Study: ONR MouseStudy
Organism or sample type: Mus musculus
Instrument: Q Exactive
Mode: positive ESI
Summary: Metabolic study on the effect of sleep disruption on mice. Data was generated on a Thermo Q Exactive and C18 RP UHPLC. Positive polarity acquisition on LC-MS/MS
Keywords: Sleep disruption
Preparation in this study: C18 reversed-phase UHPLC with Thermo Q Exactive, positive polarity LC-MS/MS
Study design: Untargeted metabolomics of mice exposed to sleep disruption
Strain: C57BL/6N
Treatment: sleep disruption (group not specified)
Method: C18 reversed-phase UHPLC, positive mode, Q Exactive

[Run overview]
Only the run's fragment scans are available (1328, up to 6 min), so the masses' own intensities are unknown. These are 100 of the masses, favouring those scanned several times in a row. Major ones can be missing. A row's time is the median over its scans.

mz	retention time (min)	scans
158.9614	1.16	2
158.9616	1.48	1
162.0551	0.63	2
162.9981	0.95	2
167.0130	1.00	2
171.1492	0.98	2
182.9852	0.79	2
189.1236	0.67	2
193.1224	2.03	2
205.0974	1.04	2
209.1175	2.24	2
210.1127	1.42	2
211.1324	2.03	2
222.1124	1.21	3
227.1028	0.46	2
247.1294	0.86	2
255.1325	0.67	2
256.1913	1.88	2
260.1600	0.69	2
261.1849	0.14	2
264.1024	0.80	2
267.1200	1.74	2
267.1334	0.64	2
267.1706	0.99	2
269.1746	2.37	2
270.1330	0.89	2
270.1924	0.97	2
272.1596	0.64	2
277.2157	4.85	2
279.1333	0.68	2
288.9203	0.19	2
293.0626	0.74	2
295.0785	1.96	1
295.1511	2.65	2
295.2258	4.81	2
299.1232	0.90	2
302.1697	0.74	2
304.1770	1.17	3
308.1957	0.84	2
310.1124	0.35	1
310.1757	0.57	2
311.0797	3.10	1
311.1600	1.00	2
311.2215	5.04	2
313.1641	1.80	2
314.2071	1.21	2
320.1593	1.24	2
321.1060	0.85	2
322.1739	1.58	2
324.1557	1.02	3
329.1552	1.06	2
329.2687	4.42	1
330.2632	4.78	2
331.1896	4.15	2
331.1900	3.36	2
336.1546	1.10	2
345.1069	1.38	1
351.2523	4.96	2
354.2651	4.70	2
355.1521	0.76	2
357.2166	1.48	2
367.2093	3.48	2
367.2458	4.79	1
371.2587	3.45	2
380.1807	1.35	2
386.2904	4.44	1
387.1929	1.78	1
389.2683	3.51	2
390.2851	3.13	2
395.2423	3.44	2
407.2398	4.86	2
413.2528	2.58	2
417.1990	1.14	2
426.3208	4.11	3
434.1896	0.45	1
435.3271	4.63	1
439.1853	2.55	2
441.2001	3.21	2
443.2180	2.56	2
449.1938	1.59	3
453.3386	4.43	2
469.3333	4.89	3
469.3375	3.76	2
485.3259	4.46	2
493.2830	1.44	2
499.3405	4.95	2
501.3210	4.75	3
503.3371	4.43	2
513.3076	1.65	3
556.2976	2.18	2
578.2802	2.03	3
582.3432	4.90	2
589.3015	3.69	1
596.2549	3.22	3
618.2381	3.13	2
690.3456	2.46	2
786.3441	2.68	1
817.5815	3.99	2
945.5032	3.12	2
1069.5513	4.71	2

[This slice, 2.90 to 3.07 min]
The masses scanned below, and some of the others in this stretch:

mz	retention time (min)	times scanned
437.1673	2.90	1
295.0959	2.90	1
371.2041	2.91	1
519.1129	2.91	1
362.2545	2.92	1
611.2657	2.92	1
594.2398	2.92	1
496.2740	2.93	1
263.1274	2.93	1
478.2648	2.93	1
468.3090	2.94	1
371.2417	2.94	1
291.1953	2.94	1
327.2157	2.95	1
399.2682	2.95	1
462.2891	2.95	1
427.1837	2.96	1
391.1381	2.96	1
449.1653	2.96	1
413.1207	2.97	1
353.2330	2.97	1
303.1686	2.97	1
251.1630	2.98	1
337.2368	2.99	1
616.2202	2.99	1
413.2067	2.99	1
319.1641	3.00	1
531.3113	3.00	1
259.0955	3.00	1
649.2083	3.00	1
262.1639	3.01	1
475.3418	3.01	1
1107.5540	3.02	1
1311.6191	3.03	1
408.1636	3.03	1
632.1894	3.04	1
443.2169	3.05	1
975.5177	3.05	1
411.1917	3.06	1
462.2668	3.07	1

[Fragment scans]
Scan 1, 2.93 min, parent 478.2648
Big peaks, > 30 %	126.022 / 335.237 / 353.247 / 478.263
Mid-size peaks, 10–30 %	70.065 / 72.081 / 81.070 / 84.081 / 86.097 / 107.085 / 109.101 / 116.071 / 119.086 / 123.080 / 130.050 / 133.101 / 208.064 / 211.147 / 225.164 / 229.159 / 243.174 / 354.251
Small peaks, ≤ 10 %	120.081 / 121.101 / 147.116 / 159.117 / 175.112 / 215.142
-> Ion C26H40NO5S+, likely [M+H-2H2O]+ of C26H43NO7S; structure open. Class: Steroids and steroid derivatives.
Peak formulas, by exact mass: 478.263 C26H40NO5S+ (precursor); 353.247 C24H33O2+ (C2H7NO3S lost); 335.237 C24H31O+; 243.174 C17H23O+; 229.159 C16H21O+; 225.164 C17H21+; 215.142 C15H19O+; 211.147 C16H19+; 208.064 C7H14NO4S+; 175.112 C12H15O+; 159.117 C12H15+; 147.116 C11H15+; 133.101 C10H13+; 130.050 C5H8NO3+; 126.022 C2H8NO3S+; 123.080 C8H11O+; 121.101 C9H13+; 120.081 C8H10N+; 119.086 C9H11+; 116.071 C5H10NO2+; 109.101 C8H13+; 107.085 C8H11+; 86.097 C5H12N+; 84.081 C5H10N+; 81.070 C6H9+; 72.081 C4H10N+; 70.065 C4H8N+
Ranked candidates: CC(CCC(=O)NCCS(=O)(=O)O)C1CCC2C3C=CC4CC(=O)CCC4(C)C3CC(O)C12C as [M+H-H2O]+ (in silico) 7%; CC(CCC(=O)NCCS(=O)(=O)O)C1CCC2=C3CCC4CC(=O)CCC4(C)C3C=CC21C as [M+H]+ (in silico) 4%; other 89%

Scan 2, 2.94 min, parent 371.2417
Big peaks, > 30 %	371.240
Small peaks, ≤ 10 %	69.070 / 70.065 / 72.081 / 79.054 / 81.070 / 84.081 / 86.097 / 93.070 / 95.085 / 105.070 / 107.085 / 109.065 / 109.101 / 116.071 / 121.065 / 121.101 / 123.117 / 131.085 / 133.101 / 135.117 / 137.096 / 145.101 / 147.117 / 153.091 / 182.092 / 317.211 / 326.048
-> Neutral losses: 3 H2O to 317.211. Small ions: 147.117 C11H15+, 145.101 C11H13+, 135.117 C10H15+, 133.101 C10H13+, 131.085 C10H11+, 123.117 C9H15+, 121.101 C9H13+, 116.071 C5H10NO2+, 109.101 C8H13+, 107.085 C8H11+, 105.070 C8H9+, 95.085 C7H11+, 93.070 C7H9+, 86.097 C5H12N+, 84.081 C5H10N+, 81.070 C6H9+, 79.054 C6H7+, 72.081 C4H10N+, 70.065 C4H8N+, 69.070 C5H9+. Formula: undetermined. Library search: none.

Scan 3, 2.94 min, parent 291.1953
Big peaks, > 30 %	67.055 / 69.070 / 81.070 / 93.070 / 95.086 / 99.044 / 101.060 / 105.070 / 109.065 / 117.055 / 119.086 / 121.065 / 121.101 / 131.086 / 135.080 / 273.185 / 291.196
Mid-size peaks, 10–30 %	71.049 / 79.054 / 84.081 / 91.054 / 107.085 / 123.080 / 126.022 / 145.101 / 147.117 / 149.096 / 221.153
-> Neutral losses: H2O to 273.185. Small ions: 147.117 C11H15+, 145.101 C11H13+, 131.086 C10H11+, 121.101 C9H13+, 119.086 C9H11+, 117.055 C5H9O3+, 107.085 C8H11+, 105.070 C8H9+, 95.086 C7H11+, 93.070 C7H9+, 91.054 C7H7+, 84.081 C5H10N+, 81.070 C6H9+, 79.054 C6H7+, 69.070 C5H9+, 67.055 C5H7+. Formula: undetermined. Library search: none.

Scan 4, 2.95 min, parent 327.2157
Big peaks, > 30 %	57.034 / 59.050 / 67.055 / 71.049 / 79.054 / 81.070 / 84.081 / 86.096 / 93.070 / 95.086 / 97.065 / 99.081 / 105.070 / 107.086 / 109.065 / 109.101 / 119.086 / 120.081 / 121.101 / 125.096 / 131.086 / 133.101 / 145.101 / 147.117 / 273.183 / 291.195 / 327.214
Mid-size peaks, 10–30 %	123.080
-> Neutral losses: 2 H2O to 291.195, 3 H2O to 273.183. Small ions: 147.117 C11H15+, 145.101 C11H13+, 133.101 C10H13+, 131.086 C10H11+, 121.101 C9H13+, 120.081 C8H10N+, 119.086 C9H11+, 109.101 C8H13+, 107.086 C8H11+, 105.070 C8H9+, 95.086 C7H11+, 93.070 C7H9+, 86.096 C5H12N+, 84.081 C5H10N+, 81.070 C6H9+, 79.054 C6H7+, 67.055 C5H7+, 59.050 C3H7O+, 57.034 C3H5O+. Formula: undetermined. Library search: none.

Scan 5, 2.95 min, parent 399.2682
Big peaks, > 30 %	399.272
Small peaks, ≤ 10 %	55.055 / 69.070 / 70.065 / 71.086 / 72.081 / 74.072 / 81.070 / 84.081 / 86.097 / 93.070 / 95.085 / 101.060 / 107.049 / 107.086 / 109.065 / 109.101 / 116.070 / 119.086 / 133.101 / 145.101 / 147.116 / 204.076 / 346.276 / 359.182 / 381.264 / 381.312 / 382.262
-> Small ions: 147.116 C11H15+, 145.101 C11H13+, 133.101 C10H13+, 119.086 C9H11+, 116.070 C5H10NO2+, 109.101 C8H13+, 107.086 C8H11+, 95.085 C7H11+, 93.070 C7H9+, 86.097 C5H12N+, 84.081 C5H10N+, 81.070 C6H9+, 74.072 C2H8N3+, 72.081 C4H10N+, 71.086 C5H11+, 70.065 C4H8N+, 69.070 C5H9+, 55.055 C4H7+. Formula: undetermined. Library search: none.

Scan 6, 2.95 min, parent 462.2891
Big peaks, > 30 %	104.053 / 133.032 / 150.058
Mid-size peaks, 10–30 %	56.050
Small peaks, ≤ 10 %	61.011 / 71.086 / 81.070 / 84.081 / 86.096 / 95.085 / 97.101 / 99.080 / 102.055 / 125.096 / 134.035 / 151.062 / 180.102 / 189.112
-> Ion formula probably C23H44NO6S+.
Peak formulas, by exact mass: 189.112 C9H17O4+; 180.102 C10H14NO2+; 150.058 C5H12NO2S+; 133.032 C5H9O2S+; 125.096 C8H13O+; 104.053 C4H10NS+; 102.055 C4H8NO2+; 97.101 C7H13+; 56.050 C3H6N+

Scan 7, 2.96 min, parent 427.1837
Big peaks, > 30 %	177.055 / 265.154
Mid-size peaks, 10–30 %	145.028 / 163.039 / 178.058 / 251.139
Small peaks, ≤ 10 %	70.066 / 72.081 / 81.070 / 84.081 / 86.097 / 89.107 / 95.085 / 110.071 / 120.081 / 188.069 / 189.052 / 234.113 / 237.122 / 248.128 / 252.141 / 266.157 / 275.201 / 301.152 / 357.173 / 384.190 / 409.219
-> Ion C23H27N2O6+, likely [M+H]+ of C23H26N2O6; structure open. Class: Phenols.
Peak formulas, by exact mass: 265.154 C14H21N2O3+ (C9H6O3 lost); 251.139 C13H19N2O3+ (C10H8O3 lost); 248.128 C14H18NO3+ (C9H9NO3 lost); 189.052 C6H9N2O5+; 177.055 C10H9O3+; 163.039 C9H7O3+; 145.028 C9H5O2+; 89.107 C4H13N2+; 86.097 C5H12N+; 72.081 C4H10N+
Ranked candidates for C23H26N2O6 [M+H]+: COc1cc(C=CC(=O)NCCCCNC(=O)C=Cc2ccc(O)c(O)c2)ccc1O (in silico) 20%; other 80%

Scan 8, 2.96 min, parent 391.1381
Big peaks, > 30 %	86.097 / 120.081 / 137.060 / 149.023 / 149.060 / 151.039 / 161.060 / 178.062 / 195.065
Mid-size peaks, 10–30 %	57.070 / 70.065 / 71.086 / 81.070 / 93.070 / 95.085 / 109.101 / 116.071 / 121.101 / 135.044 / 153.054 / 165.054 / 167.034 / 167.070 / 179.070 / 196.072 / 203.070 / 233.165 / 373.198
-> Small ions: 121.101 C9H13+, 120.081 C8H10N+, 116.071 C5H10NO2+, 109.101 C8H13+, 95.085 C7H11+, 93.070 C7H9+, 86.097 C5H12N+, 81.070 C6H9+, 71.086 C5H11+, 70.065 C4H8N+, 57.070 C4H9+. Formula: undetermined. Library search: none.

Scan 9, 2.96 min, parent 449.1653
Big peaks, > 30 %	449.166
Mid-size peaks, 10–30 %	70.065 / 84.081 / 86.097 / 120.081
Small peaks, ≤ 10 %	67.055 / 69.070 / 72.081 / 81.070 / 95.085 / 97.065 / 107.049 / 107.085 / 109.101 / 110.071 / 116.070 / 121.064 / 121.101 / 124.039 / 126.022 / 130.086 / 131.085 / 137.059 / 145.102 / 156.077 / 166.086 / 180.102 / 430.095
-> Comes out with scan 7, and together they fit one molecule, C23H26N2O6, as [M+H]+ there and [M+Na]+ here. Without that clue: Small ions: 145.102 C11H13+, 131.085 C10H11+, 121.101 C9H13+, 120.081 C8H10N+, 116.070 C5H10NO2+, 109.101 C8H13+, 107.085 C8H11+, 95.085 C7H11+, 86.097 C5H12N+, 84.081 C5H10N+, 81.070 C6H9+, 72.081 C4H10N+, 70.065 C4H8N+, 69.070 C5H9+, 67.055 C5H7+. Formula: undetermined. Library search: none.

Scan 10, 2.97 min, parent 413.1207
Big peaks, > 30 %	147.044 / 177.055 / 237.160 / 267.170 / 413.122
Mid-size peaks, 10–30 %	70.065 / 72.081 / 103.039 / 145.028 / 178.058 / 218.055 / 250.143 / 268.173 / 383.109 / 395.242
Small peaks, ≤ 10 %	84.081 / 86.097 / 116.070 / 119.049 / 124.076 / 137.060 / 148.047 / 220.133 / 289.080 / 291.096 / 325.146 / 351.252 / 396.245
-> Neutral losses: CH2O to 383.109. Small ions: 116.070 C5H10NO2+, 103.039 C4H7O3+, 86.097 C5H12N+, 84.081 C5H10N+, 72.081 C4H10N+, 70.065 C4H8N+. Formula: undetermined. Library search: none.

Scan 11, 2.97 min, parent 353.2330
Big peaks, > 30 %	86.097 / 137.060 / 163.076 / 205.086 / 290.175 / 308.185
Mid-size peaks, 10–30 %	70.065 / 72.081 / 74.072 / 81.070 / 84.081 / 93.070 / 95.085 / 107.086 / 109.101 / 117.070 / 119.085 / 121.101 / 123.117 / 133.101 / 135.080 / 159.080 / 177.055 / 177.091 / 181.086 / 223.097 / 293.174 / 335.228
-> Small ions: 133.101 C10H13+, 123.117 C9H15+, 121.101 C9H13+, 119.085 C9H11+, 117.070 C9H9+, 109.101 C8H13+, 107.086 C8H11+, 95.085 C7H11+, 93.070 C7H9+, 86.097 C5H12N+, 84.081 C5H10N+, 81.070 C6H9+, 74.072 C2H8N3+, 72.081 C4H10N+, 70.065 C4H8N+. Formula: undetermined. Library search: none.

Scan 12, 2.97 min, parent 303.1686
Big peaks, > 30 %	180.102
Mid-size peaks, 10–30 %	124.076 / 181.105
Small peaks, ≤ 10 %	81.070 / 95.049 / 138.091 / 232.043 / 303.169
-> Ion formula probably C17H23N2O3+. May be an in-source fragment.
Peak formulas, by exact mass: 303.169 C17H23N2O3+ (precursor); 180.102 C10H14NO2+ (C7H9NO lost); 124.076 C7H10NO+ (C10H13NO2 lost)

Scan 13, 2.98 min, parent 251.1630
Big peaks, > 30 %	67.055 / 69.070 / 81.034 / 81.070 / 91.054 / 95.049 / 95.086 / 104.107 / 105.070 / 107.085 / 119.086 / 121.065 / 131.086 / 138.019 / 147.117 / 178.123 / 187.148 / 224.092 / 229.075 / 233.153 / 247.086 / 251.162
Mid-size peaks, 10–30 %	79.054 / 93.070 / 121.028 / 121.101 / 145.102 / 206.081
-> Neutral losses: H2O to 233.153, CH2O2 + H2O to 187.148. Small ions: 147.117 C11H15+, 145.102 C11H13+, 131.086 C10H11+, 121.101 C9H13+, 119.086 C9H11+, 107.085 C8H11+, 105.070 C8H9+, 104.107 C5H14NO+, 95.086 C7H11+, 93.070 C7H9+, 91.054 C7H7+, 81.070 C6H9+, 79.054 C6H7+, 69.070 C5H9+, 67.055 C5H7+. Formula: undetermined. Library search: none.

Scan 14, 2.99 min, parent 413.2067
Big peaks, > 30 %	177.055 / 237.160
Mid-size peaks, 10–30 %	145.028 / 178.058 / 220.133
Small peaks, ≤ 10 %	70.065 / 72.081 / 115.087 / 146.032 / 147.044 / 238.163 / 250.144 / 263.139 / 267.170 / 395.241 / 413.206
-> Level 3: related to the [M+H]+ ion of Diferuloyl putrescine, COc1cc(C=CC(=O)NCCCCNC(=O)C=Cc2ccc(O)c(OC)c2)ccc1O, with -CO (-27.9949 Da). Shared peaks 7, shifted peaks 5. Ion C23H29N2O5+, neutral C23H28N2O5. The formula is firmer than the structure.
Peak formulas, by exact mass: 413.206 C23H29N2O5+ (precursor); 263.139 C14H19N2O3+ (C9H10O2 lost); 237.160 C13H21N2O2+ (C10H8O3 lost); 220.133 C13H18NO2+ (C10H11NO3 lost); 177.055 C10H9O3+; 145.028 C9H5O2+; 115.087 C5H11N2O+

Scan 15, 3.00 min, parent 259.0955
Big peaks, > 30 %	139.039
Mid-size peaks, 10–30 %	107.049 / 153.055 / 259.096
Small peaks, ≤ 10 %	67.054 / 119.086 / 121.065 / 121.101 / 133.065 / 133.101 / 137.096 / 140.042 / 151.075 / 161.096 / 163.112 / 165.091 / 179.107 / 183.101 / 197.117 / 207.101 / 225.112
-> Ion C15H15O4+, likely [M+H]+ of C15H14O4; structure open.
Peak formulas, by exact mass: 259.096 C15H15O4+ (precursor); 153.055 C8H9O3+ (C7H6O lost); 139.039 C7H7O3+ (C8H8O lost); 119.086 C9H11+ (C6H4O4 lost); 107.049 C7H7O+ (C8H8O3 lost)
Ranked candidates for C15H14O4 [M+H]+: Apigeniflavan, Oc1ccc(C2CCc3c(O)cc(O)cc3O2)cc1 13%; 5'-Hydroxyequol, Oc1ccc(C2COc3cc(O)cc(O)c3C2)cc1 11%; other 76%

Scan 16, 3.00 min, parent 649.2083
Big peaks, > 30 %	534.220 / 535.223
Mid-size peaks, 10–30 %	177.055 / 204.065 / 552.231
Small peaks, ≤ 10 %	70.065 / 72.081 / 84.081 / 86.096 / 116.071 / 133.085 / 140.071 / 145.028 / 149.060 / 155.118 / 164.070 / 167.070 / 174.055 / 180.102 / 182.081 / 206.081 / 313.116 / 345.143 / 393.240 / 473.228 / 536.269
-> Small ions: 86.096 C5H12N+, 72.081 C4H10N+, 70.065 C4H8N+. Formula: undetermined. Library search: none.

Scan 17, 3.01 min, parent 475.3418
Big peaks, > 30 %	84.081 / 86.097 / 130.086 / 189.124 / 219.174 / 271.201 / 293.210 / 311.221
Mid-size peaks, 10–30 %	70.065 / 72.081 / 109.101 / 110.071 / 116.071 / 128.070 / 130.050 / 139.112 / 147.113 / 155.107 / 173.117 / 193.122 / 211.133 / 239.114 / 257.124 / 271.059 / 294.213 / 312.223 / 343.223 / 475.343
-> Small ions: 147.113 C6H15N2O2+, 130.050 C5H8NO3+, 116.071 C5H10NO2+, 109.101 C8H13+, 86.097 C5H12N+, 84.081 C5H10N+, 72.081 C4H10N+, 70.065 C4H8N+. Formula: undetermined. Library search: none.

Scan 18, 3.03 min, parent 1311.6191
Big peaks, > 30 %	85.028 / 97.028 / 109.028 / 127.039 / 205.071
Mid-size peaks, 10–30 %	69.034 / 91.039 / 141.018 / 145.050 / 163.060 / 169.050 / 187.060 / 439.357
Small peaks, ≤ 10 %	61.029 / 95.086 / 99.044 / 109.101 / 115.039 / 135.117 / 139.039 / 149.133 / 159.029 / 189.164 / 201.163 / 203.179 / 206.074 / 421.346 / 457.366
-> The ion is C61H99O30+.
Peak formulas, by exact mass: 457.366 C30H49O3+; 439.357 C30H47O2+; 421.346 C30H45O+; 205.071 C8H13O6+; 203.179 C15H23+; 201.163 C15H21+; 189.164 C14H21+; 187.060 C8H11O5+; 169.050 C8H9O4+; 163.060 C6H11O5+; 159.029 C6H7O5+; 149.133 C11H17+; 145.050 C6H9O4+; 141.018 C6H5O4+; 139.039 C7H7O3+; 135.117 C10H15+; 127.039 C6H7O3+; 115.039 C5H7O3+; 109.101 C8H13+; 109.028 C6H5O2+; 99.044 C5H7O2+; 97.028 C5H5O2+; 95.086 C7H11+; 91.039 C3H7O3+; 85.028 C4H5O2+; 69.034 C4H5O+; 61.029 C2H5O2+

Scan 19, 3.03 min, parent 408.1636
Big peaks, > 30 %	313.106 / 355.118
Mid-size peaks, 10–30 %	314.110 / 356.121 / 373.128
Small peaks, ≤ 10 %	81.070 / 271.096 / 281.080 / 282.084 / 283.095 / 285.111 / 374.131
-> Ion C20H26NO8+, likely [M+NH4]+ of C20H22O8; structure open.
Peak formulas, by exact mass: 373.128 C20H21O7+ (H2O + NH3 lost); 355.118 C20H19O6+ (2 H2O + NH3 lost); 313.106 C18H17O5+; 281.080 C17H13O4+; 271.096 C16H15O4+ (C4H11NO4 lost)
Ranked candidates for C20H22O8 [M+NH4]+: COc1cc(CCC(=O)O)cc(-c2cc(CCC(=O)O)cc(OC)c2O)c1O 43%; COc1ccc(-c2c(C(=O)O)cc(OC)c(OC)c2OC)c(CCC(=O)O)c1 5%; other 52%

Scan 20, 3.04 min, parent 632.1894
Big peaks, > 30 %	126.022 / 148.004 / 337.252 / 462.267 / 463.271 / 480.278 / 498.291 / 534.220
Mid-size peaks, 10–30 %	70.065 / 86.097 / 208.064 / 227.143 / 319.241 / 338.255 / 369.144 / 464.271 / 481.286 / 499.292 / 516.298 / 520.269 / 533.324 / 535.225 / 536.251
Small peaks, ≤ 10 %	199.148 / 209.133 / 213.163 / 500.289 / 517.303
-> Small ions: 86.097 C5H12N+, 70.065 C4H8N+. Formula: undetermined. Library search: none.

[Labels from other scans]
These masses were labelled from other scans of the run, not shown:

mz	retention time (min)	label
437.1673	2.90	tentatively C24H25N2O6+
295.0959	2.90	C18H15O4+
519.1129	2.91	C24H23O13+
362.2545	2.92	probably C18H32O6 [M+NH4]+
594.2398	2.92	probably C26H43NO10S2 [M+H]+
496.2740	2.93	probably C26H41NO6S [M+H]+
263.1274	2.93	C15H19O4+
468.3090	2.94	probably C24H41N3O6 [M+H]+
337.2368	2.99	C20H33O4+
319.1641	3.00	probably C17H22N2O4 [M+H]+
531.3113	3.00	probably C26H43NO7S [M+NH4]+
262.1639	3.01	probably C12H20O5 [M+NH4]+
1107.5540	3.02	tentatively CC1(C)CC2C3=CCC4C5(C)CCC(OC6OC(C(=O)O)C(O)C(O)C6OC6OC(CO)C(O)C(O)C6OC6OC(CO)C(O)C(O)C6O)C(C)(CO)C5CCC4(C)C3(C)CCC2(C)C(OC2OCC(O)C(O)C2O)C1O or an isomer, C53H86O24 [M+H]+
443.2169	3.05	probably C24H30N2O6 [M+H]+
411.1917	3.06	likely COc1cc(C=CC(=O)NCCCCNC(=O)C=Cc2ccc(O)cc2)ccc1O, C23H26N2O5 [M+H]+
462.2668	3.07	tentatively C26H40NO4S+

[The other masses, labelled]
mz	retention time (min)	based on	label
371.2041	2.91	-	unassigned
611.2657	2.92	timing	probably [M+NH4]+ of the molecule that gives 594.2398 (C26H43NO10S2)
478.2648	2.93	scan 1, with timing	probably [M+H-H2O]+ of the molecule that gives 496.2740 (C26H41NO6S)
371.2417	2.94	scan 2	unassigned
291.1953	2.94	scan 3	unassigned
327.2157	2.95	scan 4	unassigned
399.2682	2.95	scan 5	unassigned
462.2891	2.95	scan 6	tentatively C23H44NO6S+
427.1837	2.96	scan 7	probably C23H26N2O6 [M+H]+
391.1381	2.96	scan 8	unassigned
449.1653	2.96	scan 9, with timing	probably [M+Na]+ of the molecule that gives 427.1837 (C23H26N2O6)
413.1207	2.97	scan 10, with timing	probably [M+Na]+ of the molecule that gives 408.1636 (C20H22O8)
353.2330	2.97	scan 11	unassigned
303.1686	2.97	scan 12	tentatively C17H23N2O3+
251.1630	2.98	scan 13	unassigned
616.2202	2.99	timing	probably [M+Na]+ of the molecule that gives 594.2398 (C26H43NO10S2)
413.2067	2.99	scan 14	probably C23H28N2O5 [M+H]+
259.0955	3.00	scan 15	probably C15H14O4 [M+H]+
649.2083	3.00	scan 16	unassigned
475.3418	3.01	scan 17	unassigned
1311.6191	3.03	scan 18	C61H99O30+
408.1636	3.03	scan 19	probably C20H22O8 [M+NH4]+
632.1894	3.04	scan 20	unassigned
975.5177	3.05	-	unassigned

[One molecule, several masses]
- At 2.92 min, 3 masses probably come from one molecule, C26H43NO10S2: 594.2398 [M+H]+, 616.2202 [M+Na]+ and 611.2657 [M+NH4]+.
- At 2.93 min, 2 masses probably come from one molecule, C26H41NO6S: 496.2740 [M+H]+ and 478.2648 [M+H-H2O]+.
- At 2.96 min, 2 masses probably come from one molecule, C23H26N2O6: 427.1837 [M+H]+ and 449.1653 [M+Na]+.
- At 3.03 min, 2 masses probably come from one molecule, C20H22O8: 408.1636 [M+NH4]+ and 413.1207 [M+Na]+.